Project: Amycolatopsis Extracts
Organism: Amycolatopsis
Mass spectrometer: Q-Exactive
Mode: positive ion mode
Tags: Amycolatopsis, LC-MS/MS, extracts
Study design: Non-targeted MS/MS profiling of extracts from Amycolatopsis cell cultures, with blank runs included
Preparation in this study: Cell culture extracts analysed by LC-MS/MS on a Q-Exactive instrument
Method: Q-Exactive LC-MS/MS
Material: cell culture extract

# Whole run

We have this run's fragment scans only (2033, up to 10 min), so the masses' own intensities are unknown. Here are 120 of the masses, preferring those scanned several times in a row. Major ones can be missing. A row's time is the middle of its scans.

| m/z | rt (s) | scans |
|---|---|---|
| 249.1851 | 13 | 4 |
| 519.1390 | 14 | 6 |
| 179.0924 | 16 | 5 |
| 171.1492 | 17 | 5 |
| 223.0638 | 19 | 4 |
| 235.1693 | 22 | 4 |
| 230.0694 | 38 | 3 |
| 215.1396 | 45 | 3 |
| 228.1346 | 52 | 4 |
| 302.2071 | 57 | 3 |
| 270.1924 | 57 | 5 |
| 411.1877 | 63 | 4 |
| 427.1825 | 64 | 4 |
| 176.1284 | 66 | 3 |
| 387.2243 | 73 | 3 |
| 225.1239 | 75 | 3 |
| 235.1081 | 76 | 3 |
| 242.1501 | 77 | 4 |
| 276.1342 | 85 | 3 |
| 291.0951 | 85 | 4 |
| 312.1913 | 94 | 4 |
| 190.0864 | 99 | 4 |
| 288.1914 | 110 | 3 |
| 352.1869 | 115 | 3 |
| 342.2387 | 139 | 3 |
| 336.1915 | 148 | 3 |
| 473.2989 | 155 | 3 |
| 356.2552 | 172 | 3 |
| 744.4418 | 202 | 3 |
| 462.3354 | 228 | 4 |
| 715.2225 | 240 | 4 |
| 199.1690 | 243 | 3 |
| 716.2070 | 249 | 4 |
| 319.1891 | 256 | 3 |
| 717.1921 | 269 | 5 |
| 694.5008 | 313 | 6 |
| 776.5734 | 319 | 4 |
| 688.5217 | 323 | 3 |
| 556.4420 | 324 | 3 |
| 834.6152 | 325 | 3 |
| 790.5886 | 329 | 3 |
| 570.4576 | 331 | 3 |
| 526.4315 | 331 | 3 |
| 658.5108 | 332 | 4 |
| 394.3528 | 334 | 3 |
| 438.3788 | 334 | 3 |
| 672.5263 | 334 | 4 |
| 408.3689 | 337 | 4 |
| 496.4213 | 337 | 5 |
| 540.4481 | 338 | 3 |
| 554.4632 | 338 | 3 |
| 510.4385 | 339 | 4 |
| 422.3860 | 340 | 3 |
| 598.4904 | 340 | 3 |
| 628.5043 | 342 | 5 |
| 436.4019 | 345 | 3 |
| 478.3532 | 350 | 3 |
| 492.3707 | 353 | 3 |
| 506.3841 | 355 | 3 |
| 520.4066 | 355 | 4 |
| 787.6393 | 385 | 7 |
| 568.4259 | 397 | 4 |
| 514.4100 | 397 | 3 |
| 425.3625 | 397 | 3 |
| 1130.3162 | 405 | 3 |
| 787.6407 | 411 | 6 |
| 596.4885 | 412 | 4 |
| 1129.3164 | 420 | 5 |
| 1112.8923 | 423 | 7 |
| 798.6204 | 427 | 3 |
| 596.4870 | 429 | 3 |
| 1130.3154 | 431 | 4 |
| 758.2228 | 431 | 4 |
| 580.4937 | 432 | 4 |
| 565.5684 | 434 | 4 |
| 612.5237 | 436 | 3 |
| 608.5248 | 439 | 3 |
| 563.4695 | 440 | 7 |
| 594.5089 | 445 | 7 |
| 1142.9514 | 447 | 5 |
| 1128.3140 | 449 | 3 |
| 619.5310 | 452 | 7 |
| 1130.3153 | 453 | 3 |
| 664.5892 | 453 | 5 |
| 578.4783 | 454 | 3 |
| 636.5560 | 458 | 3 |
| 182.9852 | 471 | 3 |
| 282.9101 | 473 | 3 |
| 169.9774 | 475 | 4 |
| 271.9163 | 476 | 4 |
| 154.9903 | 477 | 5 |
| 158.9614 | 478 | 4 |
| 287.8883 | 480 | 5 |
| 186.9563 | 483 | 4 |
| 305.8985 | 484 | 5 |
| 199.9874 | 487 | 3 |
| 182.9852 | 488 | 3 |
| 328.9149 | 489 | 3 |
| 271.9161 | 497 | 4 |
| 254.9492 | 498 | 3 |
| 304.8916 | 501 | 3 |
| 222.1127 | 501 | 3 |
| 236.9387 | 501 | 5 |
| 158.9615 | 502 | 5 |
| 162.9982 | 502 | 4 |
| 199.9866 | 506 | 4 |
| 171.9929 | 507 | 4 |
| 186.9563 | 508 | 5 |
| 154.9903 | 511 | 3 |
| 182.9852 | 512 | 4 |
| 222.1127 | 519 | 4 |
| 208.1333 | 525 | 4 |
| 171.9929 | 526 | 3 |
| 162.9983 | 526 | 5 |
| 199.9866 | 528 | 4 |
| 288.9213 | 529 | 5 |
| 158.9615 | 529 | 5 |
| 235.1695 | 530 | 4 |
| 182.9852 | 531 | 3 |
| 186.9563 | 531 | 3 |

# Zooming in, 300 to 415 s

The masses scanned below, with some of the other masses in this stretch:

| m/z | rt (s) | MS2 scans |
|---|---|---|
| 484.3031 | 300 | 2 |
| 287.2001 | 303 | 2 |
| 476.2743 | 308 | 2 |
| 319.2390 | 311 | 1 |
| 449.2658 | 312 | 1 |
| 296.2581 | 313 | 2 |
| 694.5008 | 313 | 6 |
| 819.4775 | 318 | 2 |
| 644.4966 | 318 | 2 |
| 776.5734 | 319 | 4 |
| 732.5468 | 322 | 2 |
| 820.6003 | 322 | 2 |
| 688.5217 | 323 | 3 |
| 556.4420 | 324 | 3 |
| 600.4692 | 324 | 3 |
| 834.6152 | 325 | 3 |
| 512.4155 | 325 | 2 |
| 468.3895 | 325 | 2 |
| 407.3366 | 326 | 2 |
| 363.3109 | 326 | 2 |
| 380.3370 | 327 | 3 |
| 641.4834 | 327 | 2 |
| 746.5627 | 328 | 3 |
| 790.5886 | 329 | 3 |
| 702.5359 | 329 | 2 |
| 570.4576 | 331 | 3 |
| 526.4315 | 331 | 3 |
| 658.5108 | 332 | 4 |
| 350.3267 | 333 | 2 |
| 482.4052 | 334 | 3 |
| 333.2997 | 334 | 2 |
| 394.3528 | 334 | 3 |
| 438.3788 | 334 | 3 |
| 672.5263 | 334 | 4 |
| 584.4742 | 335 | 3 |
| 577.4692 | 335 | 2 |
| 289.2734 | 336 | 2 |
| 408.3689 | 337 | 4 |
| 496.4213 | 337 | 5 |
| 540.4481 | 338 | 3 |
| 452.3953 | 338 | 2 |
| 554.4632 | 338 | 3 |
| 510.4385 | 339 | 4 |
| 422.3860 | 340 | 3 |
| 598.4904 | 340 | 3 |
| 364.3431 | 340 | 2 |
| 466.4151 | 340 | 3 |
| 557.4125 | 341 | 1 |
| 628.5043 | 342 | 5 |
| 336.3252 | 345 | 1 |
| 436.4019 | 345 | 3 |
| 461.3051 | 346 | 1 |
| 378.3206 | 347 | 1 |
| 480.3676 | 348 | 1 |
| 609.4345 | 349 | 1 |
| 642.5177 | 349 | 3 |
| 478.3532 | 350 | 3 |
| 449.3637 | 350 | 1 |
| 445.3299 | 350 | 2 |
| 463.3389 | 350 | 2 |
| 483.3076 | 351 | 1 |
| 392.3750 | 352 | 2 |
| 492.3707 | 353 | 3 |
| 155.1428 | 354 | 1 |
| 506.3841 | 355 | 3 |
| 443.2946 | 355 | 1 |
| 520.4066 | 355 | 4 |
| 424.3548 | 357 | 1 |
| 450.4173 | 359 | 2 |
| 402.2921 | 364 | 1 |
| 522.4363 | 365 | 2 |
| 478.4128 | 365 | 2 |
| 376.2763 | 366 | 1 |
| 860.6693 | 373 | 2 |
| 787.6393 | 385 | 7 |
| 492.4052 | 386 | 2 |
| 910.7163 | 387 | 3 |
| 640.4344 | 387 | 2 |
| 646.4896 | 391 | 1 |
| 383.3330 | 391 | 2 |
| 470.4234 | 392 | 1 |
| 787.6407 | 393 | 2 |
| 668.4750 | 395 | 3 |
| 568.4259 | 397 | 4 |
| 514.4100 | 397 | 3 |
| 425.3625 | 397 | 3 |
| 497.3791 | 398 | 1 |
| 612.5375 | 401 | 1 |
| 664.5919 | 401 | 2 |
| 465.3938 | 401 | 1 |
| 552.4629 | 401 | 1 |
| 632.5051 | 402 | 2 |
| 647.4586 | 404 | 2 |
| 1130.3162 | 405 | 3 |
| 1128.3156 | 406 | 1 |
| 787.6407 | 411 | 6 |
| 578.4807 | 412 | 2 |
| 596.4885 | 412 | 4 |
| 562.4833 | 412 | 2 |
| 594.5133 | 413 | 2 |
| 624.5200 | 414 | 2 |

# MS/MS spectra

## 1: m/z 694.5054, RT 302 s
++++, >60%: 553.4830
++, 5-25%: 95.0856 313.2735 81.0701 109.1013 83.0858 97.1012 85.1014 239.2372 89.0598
The ion is C36H73NO9P+. Class: Glycerophospholipids.
Peak assignments:
81.0701 C6H9+
83.0858 C6H11+
85.1014 C6H13+
95.0856 C7H11+
97.1012 C7H13+
109.1013 C8H13+
239.2372 C16H31O+
313.2735 C19H37O3+
553.4830 C34H65O5+ (C2H8NO4P lost)

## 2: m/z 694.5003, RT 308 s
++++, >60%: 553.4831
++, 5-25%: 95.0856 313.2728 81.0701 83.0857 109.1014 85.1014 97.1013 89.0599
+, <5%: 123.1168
The ion is C36H73NO9P+. Class: Glycerophospholipids.
Peak assignments:
81.0701 C6H9+
83.0857 C6H11+
85.1014 C6H13+
95.0856 C7H11+
97.1013 C7H13+
109.1014 C8H13+
123.1168 C9H15+
313.2728 C19H37O3+
553.4831 C34H65O5+ (C2H8NO4P lost)

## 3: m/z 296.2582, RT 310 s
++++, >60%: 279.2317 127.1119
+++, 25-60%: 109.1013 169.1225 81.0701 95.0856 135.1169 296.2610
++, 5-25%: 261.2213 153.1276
The ion is C18H34NO2+.
Peak assignments:
81.0701 C6H9+
95.0856 C7H11+
109.1013 C8H13+ (C10H21NO2 lost)
127.1119 C8H15O+ (C10H19NO lost)
135.1169 C10H15+ (C8H19NO2 lost)
153.1276 C10H17O+ (C8H17NO lost)
169.1225 C10H17O2+ (C8H17N lost)
261.2213 C18H29O+ (H2O + NH3 lost)
279.2317 C18H31O2+ (NH3 lost)
296.2610 C18H34NO2+ (precursor)

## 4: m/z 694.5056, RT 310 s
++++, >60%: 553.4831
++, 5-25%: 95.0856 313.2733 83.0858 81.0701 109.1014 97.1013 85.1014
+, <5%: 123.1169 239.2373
The ion is C36H73NO9P+. Class: Glycerophospholipids.
Peak assignments:
81.0701 C6H9+
83.0858 C6H11+
85.1014 C6H13+
95.0856 C7H11+
97.1013 C7H13+
109.1014 C8H13+
123.1169 C9H15+
239.2373 C16H31O+
313.2733 C19H37O3+
553.4831 C34H65O5+ (C2H8NO4P lost)

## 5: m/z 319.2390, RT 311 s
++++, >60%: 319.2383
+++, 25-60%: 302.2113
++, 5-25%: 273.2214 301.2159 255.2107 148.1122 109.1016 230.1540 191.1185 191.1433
Tentative composition C19H31N2O2+.
Peak assignments:
109.1016 C8H13+
148.1122 C10H14N+ (C9H17NO2 lost)
191.1185 C11H15N2O+ (C8H16O lost)
191.1433 C13H19O+ (C6H12N2O lost)
230.1540 C15H20NO+ (C4H11NO lost)
302.2113 C19H28NO2+ (NH3 lost)
319.2383 C19H31N2O2+ (precursor)

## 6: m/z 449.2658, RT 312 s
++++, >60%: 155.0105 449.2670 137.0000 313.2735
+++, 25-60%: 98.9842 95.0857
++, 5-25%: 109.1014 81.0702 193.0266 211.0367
By mass alone: 109.1014 C8H13+, 95.0857 C7H11+, 81.0702 C6H9+. Ranked ion formulas (unconfirmed): C22H42O7P+ 0.35. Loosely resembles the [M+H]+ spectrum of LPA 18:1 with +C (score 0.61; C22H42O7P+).

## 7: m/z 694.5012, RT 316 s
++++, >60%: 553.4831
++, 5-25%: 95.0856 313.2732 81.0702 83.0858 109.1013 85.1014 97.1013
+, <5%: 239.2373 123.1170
The ion is C36H73NO9P+. Class: Glycerophospholipids.
Peak assignments:
81.0702 C6H9+
83.0858 C6H11+
85.1014 C6H13+
95.0856 C7H11+
97.1013 C7H13+
109.1013 C8H13+
123.1170 C9H15+
239.2373 C16H31O+
313.2732 C19H37O3+
553.4831 C34H65O5+ (C2H8NO4P lost)

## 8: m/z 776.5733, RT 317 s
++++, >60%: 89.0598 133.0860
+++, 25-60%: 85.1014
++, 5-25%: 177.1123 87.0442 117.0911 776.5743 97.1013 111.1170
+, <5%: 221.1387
Likely formula C38H78O14 ([M+NH4]+, ion C38H82NO14+).
Peak assignments:
85.1014 C6H13+
87.0442 C4H7O2+
89.0598 C4H9O2+
97.1013 C7H13+
111.1170 C8H15+
117.0911 C6H13O2+
133.0860 C6H13O3+
177.1123 C8H17O4+
221.1387 C10H21O5+
776.5743 C38H82NO14+ (precursor)

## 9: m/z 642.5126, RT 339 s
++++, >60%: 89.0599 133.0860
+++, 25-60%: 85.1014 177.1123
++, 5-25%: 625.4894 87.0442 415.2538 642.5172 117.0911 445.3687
[M+NH4]+ of C33H68O10; a weak lead is CCCCCCCCCCCCCCCOCCOCCOCCOCCOCCOCCOCCOCCOCCO or something close to it. Class: Organooxygen compounds.
Peak assignments:
85.1014 C6H13+
87.0442 C4H7O2+
89.0599 C4H9O2+
117.0911 C6H13O2+
133.0860 C6H13O3+
177.1123 C8H17O4+
415.2538 C18H39O10+
625.4894 C33H69O10+ (NH3 lost)
642.5172 C33H72NO10+ (precursor)

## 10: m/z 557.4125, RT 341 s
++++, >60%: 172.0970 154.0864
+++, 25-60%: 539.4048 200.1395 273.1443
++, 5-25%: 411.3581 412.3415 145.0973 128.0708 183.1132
By mass alone: 145.0973 C6H13N2O2+.

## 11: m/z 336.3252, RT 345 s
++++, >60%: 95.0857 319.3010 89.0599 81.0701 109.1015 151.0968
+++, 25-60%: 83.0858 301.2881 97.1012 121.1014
Tentative composition C22H42NO+.
Peak assignments:
81.0701 C6H9+
83.0858 C6H11+
95.0857 C7H11+
97.1012 C7H13+
109.1015 C8H13+
121.1014 C9H13+
301.2881 C22H37+ (H2O + NH3 lost)
319.3010 C22H39O+ (NH3 lost)

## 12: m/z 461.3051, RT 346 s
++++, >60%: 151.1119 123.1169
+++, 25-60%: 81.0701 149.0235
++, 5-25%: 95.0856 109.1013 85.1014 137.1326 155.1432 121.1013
Tentative composition C31H41O3+. This ion alone may not settle the call.
Peak assignments:
81.0701 C6H9+
85.1014 C6H13+
95.0856 C7H11+
109.1013 C8H13+
121.1013 C9H13+
123.1169 C9H15+
137.1326 C10H17+
149.0235 C8H5O3+
151.1119 C10H15O+
155.1432 C10H19O+

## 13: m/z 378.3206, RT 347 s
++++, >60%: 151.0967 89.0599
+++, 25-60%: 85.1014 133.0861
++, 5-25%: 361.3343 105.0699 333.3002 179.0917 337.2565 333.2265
Likely formula C20H40O5 ([M+NH4]+, ion C20H44NO5+).
Peak assignments:
85.1014 C6H13+
105.0699 C8H9+
151.0967 C6H15O4+
179.0917 C7H15O5+ (C13H29N lost)
333.3002 C19H41O4+ (CH3NO lost)
Structure candidates for C20H40O5 [M+NH4]+, most likely first:
CCCCCCCCCCCCCOCCOCCOCCOC=O (in silico), p=0.18
other, p=0.82

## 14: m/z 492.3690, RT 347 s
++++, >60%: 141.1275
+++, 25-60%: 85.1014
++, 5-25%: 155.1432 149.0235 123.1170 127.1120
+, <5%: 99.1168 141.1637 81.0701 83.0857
Formula only (level 4): ion C29H50NO5+; adduct uncertain.
Peak assignments:
81.0701 C6H9+
85.1014 C6H13+
99.1168 C7H15+
123.1170 C9H15+
127.1120 C8H15O+
141.1275 C9H17O+
141.1637 C10H21+
149.0235 C8H5O3+
155.1432 C10H19O+

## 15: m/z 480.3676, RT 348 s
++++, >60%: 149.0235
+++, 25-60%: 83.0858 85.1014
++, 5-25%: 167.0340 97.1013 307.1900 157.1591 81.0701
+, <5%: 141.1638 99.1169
Likely formula C28H46O5 ([M+NH4]+, ion C28H50NO5+).
Peak assignments:
81.0701 C6H9+
83.0858 C6H11+
85.1014 C6H13+
97.1013 C7H13+
99.1169 C7H15+
141.1638 C10H21+
149.0235 C8H5O3+
157.1591 C10H21O+
167.0340 C8H7O4+
307.1900 C18H27O4+ (C10H23NO lost)

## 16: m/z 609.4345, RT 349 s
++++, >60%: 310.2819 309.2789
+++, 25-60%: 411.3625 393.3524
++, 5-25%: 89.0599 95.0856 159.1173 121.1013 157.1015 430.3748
By mass alone: 159.1173 C12H15+, 157.1015 C12H13+, 121.1013 C9H13+, 95.0856 C7H11+, 89.0599 C4H9O2+.

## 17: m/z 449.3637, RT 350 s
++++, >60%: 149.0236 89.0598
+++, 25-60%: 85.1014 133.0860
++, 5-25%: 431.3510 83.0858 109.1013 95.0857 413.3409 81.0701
Likely formula C28H48O4 ([M+H]+, ion C28H49O4+).
Peak assignments:
81.0701 C6H9+
83.0858 C6H11+
85.1014 C6H13+
95.0857 C7H11+
109.1013 C8H13+
149.0236 C8H5O3+
413.3409 C28H45O2+ (2 H2O lost)
431.3510 C28H47O3+ (H2O lost)

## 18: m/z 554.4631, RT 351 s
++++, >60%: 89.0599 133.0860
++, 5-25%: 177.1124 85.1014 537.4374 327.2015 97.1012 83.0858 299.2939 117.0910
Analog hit: Polidocanol | CCCCCCCCCCCCOCCOCCOCCOCCOCCOCCOCCOCCOCCO | [M+NH4]+ | delta -46.0055 | -CH2O2. Ion C29H64NO8+, neutral C29H60O8. The link is tentative.
Peak assignments:
83.0858 C6H11+
85.1014 C6H13+
97.1012 C7H13+
117.0910 C6H13O2+
327.2015 C14H31O8+
537.4374 C29H61O8+ (NH3 lost)

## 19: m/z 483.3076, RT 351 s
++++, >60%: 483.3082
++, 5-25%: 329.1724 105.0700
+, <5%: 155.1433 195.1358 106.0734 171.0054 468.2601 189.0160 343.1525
The ion is C28H44NaO5+. This ion alone may not settle the call.
Peak assignments:
105.0700 C8H9+
155.1433 C10H19O+
189.0160 C8H6NaO4+
195.1358 C10H20NaO2+
329.1724 C18H26NaO4+ (C10H18O lost)
343.1525 C18H24NaO5+ (C10H20 lost)
483.3082 C28H44NaO5+ (precursor)

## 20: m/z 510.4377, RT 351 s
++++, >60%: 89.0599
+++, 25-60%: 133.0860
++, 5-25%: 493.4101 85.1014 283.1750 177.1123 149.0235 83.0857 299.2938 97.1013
Likely formula C27H56O7 ([M+NH4]+, ion C27H60NO7+). Class: Organooxygen compounds.
Peak assignments:
83.0857 C6H11+
85.1014 C6H13+
97.1013 C7H13+
283.1750 C12H27O7+
493.4101 C27H57O7+ (NH3 lost)
Structure candidates for C27H56O7 [M+NH4]+, most likely first:
CCCCCCCCCCCCCCCOCCOCCOCCOCCOCCOCCO, p=0.50
other, p=0.50

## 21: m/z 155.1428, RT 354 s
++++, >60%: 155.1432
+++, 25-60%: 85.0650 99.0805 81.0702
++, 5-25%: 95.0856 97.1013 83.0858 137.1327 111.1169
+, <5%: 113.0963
The ion is C10H19O+.
Peak assignments:
81.0702 C6H9+ (C4H10O lost)
83.0858 C6H11+ (C4H8O lost)
85.0650 C5H9O+ (C5H10 lost)
95.0856 C7H11+ (C3H8O lost)
97.1013 C7H13+ (C3H6O lost)
99.0805 C6H11O+ (C4H8 lost)
111.1169 C8H15+ (C2H4O lost)
113.0963 C7H13O+ (C3H6 lost)
137.1327 C10H17+ (H2O lost)
155.1432 C10H19O+ (precursor)

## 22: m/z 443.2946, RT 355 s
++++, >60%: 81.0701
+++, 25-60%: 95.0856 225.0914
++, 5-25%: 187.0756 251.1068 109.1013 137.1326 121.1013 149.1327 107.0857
The ion is C31H39O2+. Class: Prenol lipids.
Peak assignments:
81.0701 C6H9+
95.0856 C7H11+
107.0857 C8H11+
109.1013 C8H13+
121.1013 C9H13+
137.1326 C10H17+
149.1327 C11H17+
187.0756 C12H11O2+
225.0914 C15H13O2+
251.1068 C17H15O2+ (C14H24 lost)

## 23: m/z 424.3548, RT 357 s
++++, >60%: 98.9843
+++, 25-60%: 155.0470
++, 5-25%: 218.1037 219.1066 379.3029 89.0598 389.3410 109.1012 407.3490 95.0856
By mass alone: 109.1012 C8H13+, 95.0856 C7H11+, 89.0598 C4H9O2+.

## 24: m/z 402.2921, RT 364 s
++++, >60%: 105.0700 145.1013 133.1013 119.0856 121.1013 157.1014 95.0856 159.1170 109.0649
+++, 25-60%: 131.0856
By mass alone: 159.1170 C12H15+, 157.1014 C12H13+, 145.1013 C11H13+, 133.1013 C10H13+, 131.0856 C10H11+, 121.1013 C9H13+, 119.0856 C9H11+, 105.0700 C8H9+, 95.0856 C7H11+.

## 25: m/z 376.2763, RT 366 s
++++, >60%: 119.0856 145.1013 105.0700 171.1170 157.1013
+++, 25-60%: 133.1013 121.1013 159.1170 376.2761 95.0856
By mass alone: 171.1170 C13H15+, 159.1170 C12H15+, 157.1013 C12H13+, 145.1013 C11H13+, 133.1013 C10H13+, 121.1013 C9H13+, 119.0856 C9H11+, 105.0700 C8H9+, 95.0856 C7H11+. Ranked ion formulas (unconfirmed): C25H34N3+ 0.11.

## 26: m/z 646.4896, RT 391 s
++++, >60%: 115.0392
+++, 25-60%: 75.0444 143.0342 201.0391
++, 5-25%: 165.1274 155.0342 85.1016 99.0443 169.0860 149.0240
Tentative composition C35H68NO9+.
Peak assignments:
75.0444 C3H7O2+
85.1016 C6H13+
99.0443 C5H7O2+
115.0392 C5H7O3+
143.0342 C6H7O4+
149.0240 C8H5O3+
155.0342 C7H7O4+
165.1274 C11H17O+
169.0860 C9H13O3+
201.0391 C8H9O6+
Structure candidates for C35H64O9 [M+NH4]+, most likely first:
CCCCCCCCCCCCC(O)C(O)CCC(O)C1CCC(CCCC(O)C(O)CCC(O)CC2=CC(C)OC2=O)O1, p=0.14
CCCCCCCCCCCCC(O)C(O)CCC(O)C1CCC(CC(O)CC(O)CCCC(O)CC2=CC(C)OC2=O)O1, p=0.03
other, p=0.83

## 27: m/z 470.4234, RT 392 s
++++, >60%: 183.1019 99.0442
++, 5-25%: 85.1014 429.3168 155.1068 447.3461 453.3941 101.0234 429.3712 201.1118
By mass alone: 101.0234 C4H5O3+, 85.1014 C6H13+.

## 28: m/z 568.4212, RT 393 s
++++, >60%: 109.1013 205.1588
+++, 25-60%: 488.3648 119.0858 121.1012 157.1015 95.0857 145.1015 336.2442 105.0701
By mass alone: 157.1015 C12H13+, 145.1015 C11H13+, 121.1012 C9H13+, 119.0858 C9H11+, 109.1013 C8H13+, 105.0701 C8H9+, 95.0857 C7H11+.

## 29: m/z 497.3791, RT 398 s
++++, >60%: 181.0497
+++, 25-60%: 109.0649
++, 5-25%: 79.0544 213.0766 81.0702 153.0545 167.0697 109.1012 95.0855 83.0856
By mass alone: 109.1012 C8H13+, 95.0855 C7H11+, 83.0856 C6H11+, 81.0702 C6H9+, 79.0544 C6H7+.

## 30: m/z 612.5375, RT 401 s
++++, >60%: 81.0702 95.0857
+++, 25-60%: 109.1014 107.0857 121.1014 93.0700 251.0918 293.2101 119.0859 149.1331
Tentative composition C40H70NO3+.
Peak assignments:
81.0702 C6H9+
93.0700 C7H9+
95.0857 C7H11+
107.0857 C8H11+
109.1014 C8H13+
119.0859 C9H11+
121.1014 C9H13+
149.1331 C11H17+
293.2101 C18H29O3+

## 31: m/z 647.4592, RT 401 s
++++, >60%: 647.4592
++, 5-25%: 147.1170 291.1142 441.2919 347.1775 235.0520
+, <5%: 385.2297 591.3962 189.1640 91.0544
[M+H]+ of C42H63O3P; best candidate, uncertain: Irgafos 168, CC(C)(C)c1ccc(OP(Oc2ccc(C(C)(C)C)cc2C(C)(C)C)Oc2ccc(C(C)(C)C)cc2C(C)(C)C)c(C(C)(C)C)c1. Class: Benzene and substituted derivatives.
Peak assignments:
91.0544 C7H7+
147.1170 C11H15+
189.1640 C14H21+
235.0520 C12H12O3P+
291.1142 C16H20O3P+
347.1775 C20H28O3P+
591.3962 C38H56O3P+ (C4H8 lost)
647.4592 C42H64O3P+ (precursor)
Structure candidates for C42H63O3P [M+H]+, most likely first:
Irgafos 168, CC(C)(C)c1ccc(OP(Oc2ccc(C(C)(C)C)cc2C(C)(C)C)Oc2ccc(C(C)(C)C)cc2C(C)(C)C)c(C(C)(C)C)c1, p=0.62
tris(3,5-ditert-butylphenyl) phosphite, CC(C)(C)c1cc(OP(Oc2cc(C(C)(C)C)cc(C(C)(C)C)c2)Oc2cc(C(C)(C)C)cc(C(C)(C)C)c2)cc(C(C)(C)C)c1, p=0.04
other, p=0.34

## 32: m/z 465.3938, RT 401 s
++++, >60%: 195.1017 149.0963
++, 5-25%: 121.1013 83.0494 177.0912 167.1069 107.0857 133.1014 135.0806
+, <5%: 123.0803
Tentative composition C29H53O4+.
Peak assignments:
83.0494 C5H7O+
107.0857 C8H11+
121.1013 C9H13+
123.0803 C8H11O+
133.1014 C10H13+
135.0806 C9H11O+
149.0963 C10H13O+
167.1069 C10H15O2+
177.0912 C11H13O2+
195.1017 C11H15O3+

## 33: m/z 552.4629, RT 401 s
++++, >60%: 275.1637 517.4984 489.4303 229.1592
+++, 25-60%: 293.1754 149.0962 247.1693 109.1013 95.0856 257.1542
By mass alone: 109.1013 C8H13+, 95.0856 C7H11+.

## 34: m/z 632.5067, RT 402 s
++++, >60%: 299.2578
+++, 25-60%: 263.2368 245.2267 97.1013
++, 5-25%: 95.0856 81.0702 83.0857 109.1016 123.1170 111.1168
By mass alone: 123.1170 C9H15+, 111.1168 C8H15+, 109.1016 C8H13+, 97.1013 C7H13+, 95.0856 C7H11+, 83.0857 C6H11+, 81.0702 C6H9+. Ranked ion formulas (unconfirmed): C35H70NO8+ 0.21; C42H66NO3+ 0.17.

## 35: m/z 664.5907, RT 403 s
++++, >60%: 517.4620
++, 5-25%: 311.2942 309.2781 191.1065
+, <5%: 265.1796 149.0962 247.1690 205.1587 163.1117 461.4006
Ranked ion formulas (unconfirmed): C41H78NO5+ 0.44.

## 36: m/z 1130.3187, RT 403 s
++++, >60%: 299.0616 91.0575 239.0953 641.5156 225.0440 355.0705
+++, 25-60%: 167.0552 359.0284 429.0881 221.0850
Reads as siloxane background ion.

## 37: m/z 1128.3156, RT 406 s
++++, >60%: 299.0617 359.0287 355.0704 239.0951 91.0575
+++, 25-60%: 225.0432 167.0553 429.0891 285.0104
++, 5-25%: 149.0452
Reads as siloxane background ion.

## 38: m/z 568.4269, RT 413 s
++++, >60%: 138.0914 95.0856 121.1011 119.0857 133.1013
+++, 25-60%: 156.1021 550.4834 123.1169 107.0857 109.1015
By mass alone: 133.1013 C10H13+, 123.1169 C9H15+, 121.1011 C9H13+, 119.0857 C9H11+, 109.1015 C8H13+, 107.0857 C8H11+, 95.0856 C7H11+.

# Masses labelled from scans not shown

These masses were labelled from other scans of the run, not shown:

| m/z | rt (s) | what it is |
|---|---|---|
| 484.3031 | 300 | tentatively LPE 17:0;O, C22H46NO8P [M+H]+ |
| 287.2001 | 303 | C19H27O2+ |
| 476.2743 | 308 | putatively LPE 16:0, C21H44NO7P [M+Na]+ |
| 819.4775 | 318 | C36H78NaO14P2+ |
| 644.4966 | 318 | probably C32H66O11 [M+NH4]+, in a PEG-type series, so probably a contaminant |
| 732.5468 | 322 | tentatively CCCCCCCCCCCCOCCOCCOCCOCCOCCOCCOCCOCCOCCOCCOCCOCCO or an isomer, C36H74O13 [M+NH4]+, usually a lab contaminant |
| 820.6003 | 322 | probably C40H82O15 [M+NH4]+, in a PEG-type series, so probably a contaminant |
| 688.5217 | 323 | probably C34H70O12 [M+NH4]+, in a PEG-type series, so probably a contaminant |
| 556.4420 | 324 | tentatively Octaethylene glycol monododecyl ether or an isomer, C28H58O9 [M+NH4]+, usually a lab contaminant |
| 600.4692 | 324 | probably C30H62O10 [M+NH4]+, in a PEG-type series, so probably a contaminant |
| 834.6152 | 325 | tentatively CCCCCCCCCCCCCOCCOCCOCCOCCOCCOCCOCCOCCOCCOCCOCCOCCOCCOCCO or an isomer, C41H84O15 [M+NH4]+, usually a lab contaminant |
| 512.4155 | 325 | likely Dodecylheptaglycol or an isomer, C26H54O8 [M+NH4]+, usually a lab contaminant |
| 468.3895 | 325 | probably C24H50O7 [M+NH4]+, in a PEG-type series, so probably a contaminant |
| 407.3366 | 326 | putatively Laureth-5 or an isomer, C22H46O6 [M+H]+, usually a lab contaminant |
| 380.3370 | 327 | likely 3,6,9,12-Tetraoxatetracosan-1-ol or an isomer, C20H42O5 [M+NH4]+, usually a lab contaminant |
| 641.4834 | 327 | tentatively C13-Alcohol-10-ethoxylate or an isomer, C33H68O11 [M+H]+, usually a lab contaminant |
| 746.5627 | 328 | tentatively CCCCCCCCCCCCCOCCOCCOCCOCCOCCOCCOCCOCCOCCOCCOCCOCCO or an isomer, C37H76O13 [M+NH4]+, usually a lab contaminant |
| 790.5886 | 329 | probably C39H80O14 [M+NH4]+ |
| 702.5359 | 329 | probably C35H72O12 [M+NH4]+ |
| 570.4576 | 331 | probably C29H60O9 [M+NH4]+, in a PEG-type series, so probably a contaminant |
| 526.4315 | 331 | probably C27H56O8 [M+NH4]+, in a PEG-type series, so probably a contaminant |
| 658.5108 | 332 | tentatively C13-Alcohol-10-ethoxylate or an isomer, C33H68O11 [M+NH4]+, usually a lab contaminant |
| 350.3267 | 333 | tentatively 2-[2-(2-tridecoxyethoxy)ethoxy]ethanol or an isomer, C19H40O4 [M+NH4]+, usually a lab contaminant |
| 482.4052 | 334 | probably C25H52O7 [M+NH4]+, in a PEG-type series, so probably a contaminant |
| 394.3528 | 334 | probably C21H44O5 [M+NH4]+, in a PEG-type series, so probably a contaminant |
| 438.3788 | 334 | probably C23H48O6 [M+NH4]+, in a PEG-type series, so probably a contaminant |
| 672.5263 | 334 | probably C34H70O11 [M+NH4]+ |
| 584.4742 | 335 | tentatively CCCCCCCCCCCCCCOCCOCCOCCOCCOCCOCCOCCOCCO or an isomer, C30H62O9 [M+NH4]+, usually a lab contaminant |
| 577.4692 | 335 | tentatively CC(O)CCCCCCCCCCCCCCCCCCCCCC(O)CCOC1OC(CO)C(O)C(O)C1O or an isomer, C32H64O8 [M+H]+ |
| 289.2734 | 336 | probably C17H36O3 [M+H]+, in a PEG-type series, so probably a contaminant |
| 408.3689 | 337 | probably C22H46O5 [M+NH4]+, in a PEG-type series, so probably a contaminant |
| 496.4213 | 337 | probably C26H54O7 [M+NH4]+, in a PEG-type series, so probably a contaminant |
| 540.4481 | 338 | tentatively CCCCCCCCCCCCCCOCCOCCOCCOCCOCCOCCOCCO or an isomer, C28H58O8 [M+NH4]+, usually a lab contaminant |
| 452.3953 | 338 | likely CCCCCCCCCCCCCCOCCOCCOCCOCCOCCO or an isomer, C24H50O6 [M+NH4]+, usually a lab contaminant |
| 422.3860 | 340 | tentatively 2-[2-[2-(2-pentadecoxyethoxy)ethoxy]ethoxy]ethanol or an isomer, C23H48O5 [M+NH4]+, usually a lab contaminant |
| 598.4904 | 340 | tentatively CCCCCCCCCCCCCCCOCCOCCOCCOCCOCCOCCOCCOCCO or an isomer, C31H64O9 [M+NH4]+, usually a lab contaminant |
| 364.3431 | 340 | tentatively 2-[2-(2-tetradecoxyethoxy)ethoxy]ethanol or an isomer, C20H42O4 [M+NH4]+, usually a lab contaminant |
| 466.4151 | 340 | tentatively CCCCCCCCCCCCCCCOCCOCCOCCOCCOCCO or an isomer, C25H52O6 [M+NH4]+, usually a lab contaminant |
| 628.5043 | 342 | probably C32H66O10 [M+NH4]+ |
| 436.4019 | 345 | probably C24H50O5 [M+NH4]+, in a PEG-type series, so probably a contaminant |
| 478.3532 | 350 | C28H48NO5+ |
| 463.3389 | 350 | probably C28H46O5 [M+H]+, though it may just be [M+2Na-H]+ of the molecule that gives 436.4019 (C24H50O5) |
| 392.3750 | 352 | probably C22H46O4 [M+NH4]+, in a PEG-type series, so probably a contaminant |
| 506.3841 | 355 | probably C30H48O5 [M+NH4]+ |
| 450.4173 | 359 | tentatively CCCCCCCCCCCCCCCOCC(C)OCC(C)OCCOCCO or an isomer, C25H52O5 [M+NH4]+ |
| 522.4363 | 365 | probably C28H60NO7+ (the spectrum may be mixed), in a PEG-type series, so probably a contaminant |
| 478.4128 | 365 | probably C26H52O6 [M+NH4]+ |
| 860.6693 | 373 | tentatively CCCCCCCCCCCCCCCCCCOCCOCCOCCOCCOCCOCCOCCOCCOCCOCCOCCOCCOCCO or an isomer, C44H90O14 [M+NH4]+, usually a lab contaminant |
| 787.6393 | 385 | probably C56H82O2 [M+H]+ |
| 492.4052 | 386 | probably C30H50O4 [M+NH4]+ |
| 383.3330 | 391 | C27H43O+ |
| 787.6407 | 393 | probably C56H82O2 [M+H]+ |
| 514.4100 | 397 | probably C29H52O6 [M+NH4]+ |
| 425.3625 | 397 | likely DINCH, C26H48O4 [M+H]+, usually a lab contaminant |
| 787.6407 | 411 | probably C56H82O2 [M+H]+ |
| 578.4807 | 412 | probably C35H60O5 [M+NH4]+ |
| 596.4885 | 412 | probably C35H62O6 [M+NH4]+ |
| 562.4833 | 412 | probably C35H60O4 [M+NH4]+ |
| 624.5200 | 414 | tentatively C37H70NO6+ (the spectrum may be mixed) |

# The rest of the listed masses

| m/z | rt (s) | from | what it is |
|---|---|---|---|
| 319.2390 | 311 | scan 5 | tentatively C19H31N2O2+ |
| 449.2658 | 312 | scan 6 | not assigned |
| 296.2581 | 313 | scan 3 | C18H34NO2+ |
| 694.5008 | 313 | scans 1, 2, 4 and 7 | C36H73NO9P+ |
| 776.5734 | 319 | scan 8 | probably C38H78O14 [M+NH4]+, in a PEG-type series, so probably a contaminant |
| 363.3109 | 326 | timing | probably [M+H]+ of the molecule that gives 380.3370 (likely 3,6,9,12-Tetraoxatetracosan-1-ol or an isomer), usually a lab contaminant |
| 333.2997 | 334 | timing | probably [M+H]+ of the molecule that gives 350.3267 (tentatively 2-[2-(2-tridecoxyethoxy)ethoxy]ethanol or an isomer), usually a lab contaminant |
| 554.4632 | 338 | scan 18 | probably C29H60O8 [M+NH4]+, in a PEG-type series, so probably a contaminant |
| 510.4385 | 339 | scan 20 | probably C27H56O7 [M+NH4]+, in a PEG-type series, so probably a contaminant |
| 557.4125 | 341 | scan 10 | not assigned |
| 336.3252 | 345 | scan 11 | tentatively C22H42NO+ |
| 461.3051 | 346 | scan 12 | tentatively C31H41O3+ |
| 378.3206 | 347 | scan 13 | probably C20H40O5 [M+NH4]+ |
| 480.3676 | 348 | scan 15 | probably C28H46O5 [M+NH4]+ |
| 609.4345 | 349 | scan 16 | not assigned |
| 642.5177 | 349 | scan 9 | tentatively CCCCCCCCCCCCCCCOCCOCCOCCOCCOCCOCCOCCOCCOCCO or an isomer, C33H68O10 [M+NH4]+, usually a lab contaminant |
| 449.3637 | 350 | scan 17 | probably C28H48O4 [M+H]+ |
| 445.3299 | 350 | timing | probably [M+H-H2O]+ of the molecule that gives 480.3676 (C28H46O5) |
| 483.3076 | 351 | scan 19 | probably C28H44NaO5+ |
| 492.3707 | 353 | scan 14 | C29H50NO5+ |
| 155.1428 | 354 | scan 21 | C10H19O+ |
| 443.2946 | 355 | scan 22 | C31H39O2+ |
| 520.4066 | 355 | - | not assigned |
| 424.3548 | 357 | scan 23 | not assigned |
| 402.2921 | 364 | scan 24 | not assigned |
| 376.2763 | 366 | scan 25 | not assigned |
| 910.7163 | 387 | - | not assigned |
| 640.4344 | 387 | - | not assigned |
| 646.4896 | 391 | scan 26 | tentatively C35H68NO9+ |
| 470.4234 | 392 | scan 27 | not assigned |
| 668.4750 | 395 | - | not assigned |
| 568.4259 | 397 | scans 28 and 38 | not assigned |
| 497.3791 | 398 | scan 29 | not assigned |
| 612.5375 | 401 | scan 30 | tentatively C40H70NO3+ |
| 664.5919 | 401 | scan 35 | not assigned |
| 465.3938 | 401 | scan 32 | tentatively C29H53O4+ |
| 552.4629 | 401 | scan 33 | not assigned |
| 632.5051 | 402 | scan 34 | not assigned |
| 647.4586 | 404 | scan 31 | tentatively Irgafos 168, C42H63O3P [M+H]+, usually a lab contaminant |
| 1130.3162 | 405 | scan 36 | probably a siloxane background ion |
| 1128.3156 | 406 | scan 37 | probably a siloxane background ion |
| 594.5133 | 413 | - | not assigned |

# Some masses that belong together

- At 327 s, 2 masses probably come from one molecule, likely 3,6,9,12-Tetraoxatetracosan-1-ol or an isomer (C20H42O5), usually a lab contaminant: 380.3370 [M+NH4]+ and 363.3109 [M+H]+.
- At 333 s, 2 masses probably come from one molecule, tentatively 2-[2-(2-tridecoxyethoxy)ethoxy]ethanol or an isomer (C19H40O4), usually a lab contaminant: 350.3267 [M+NH4]+ and 333.2997 [M+H]+.
- At 348 s, 2 masses probably come from one molecule, C28H46O5: 480.3676 [M+NH4]+ and 445.3299 [M+H-H2O]+.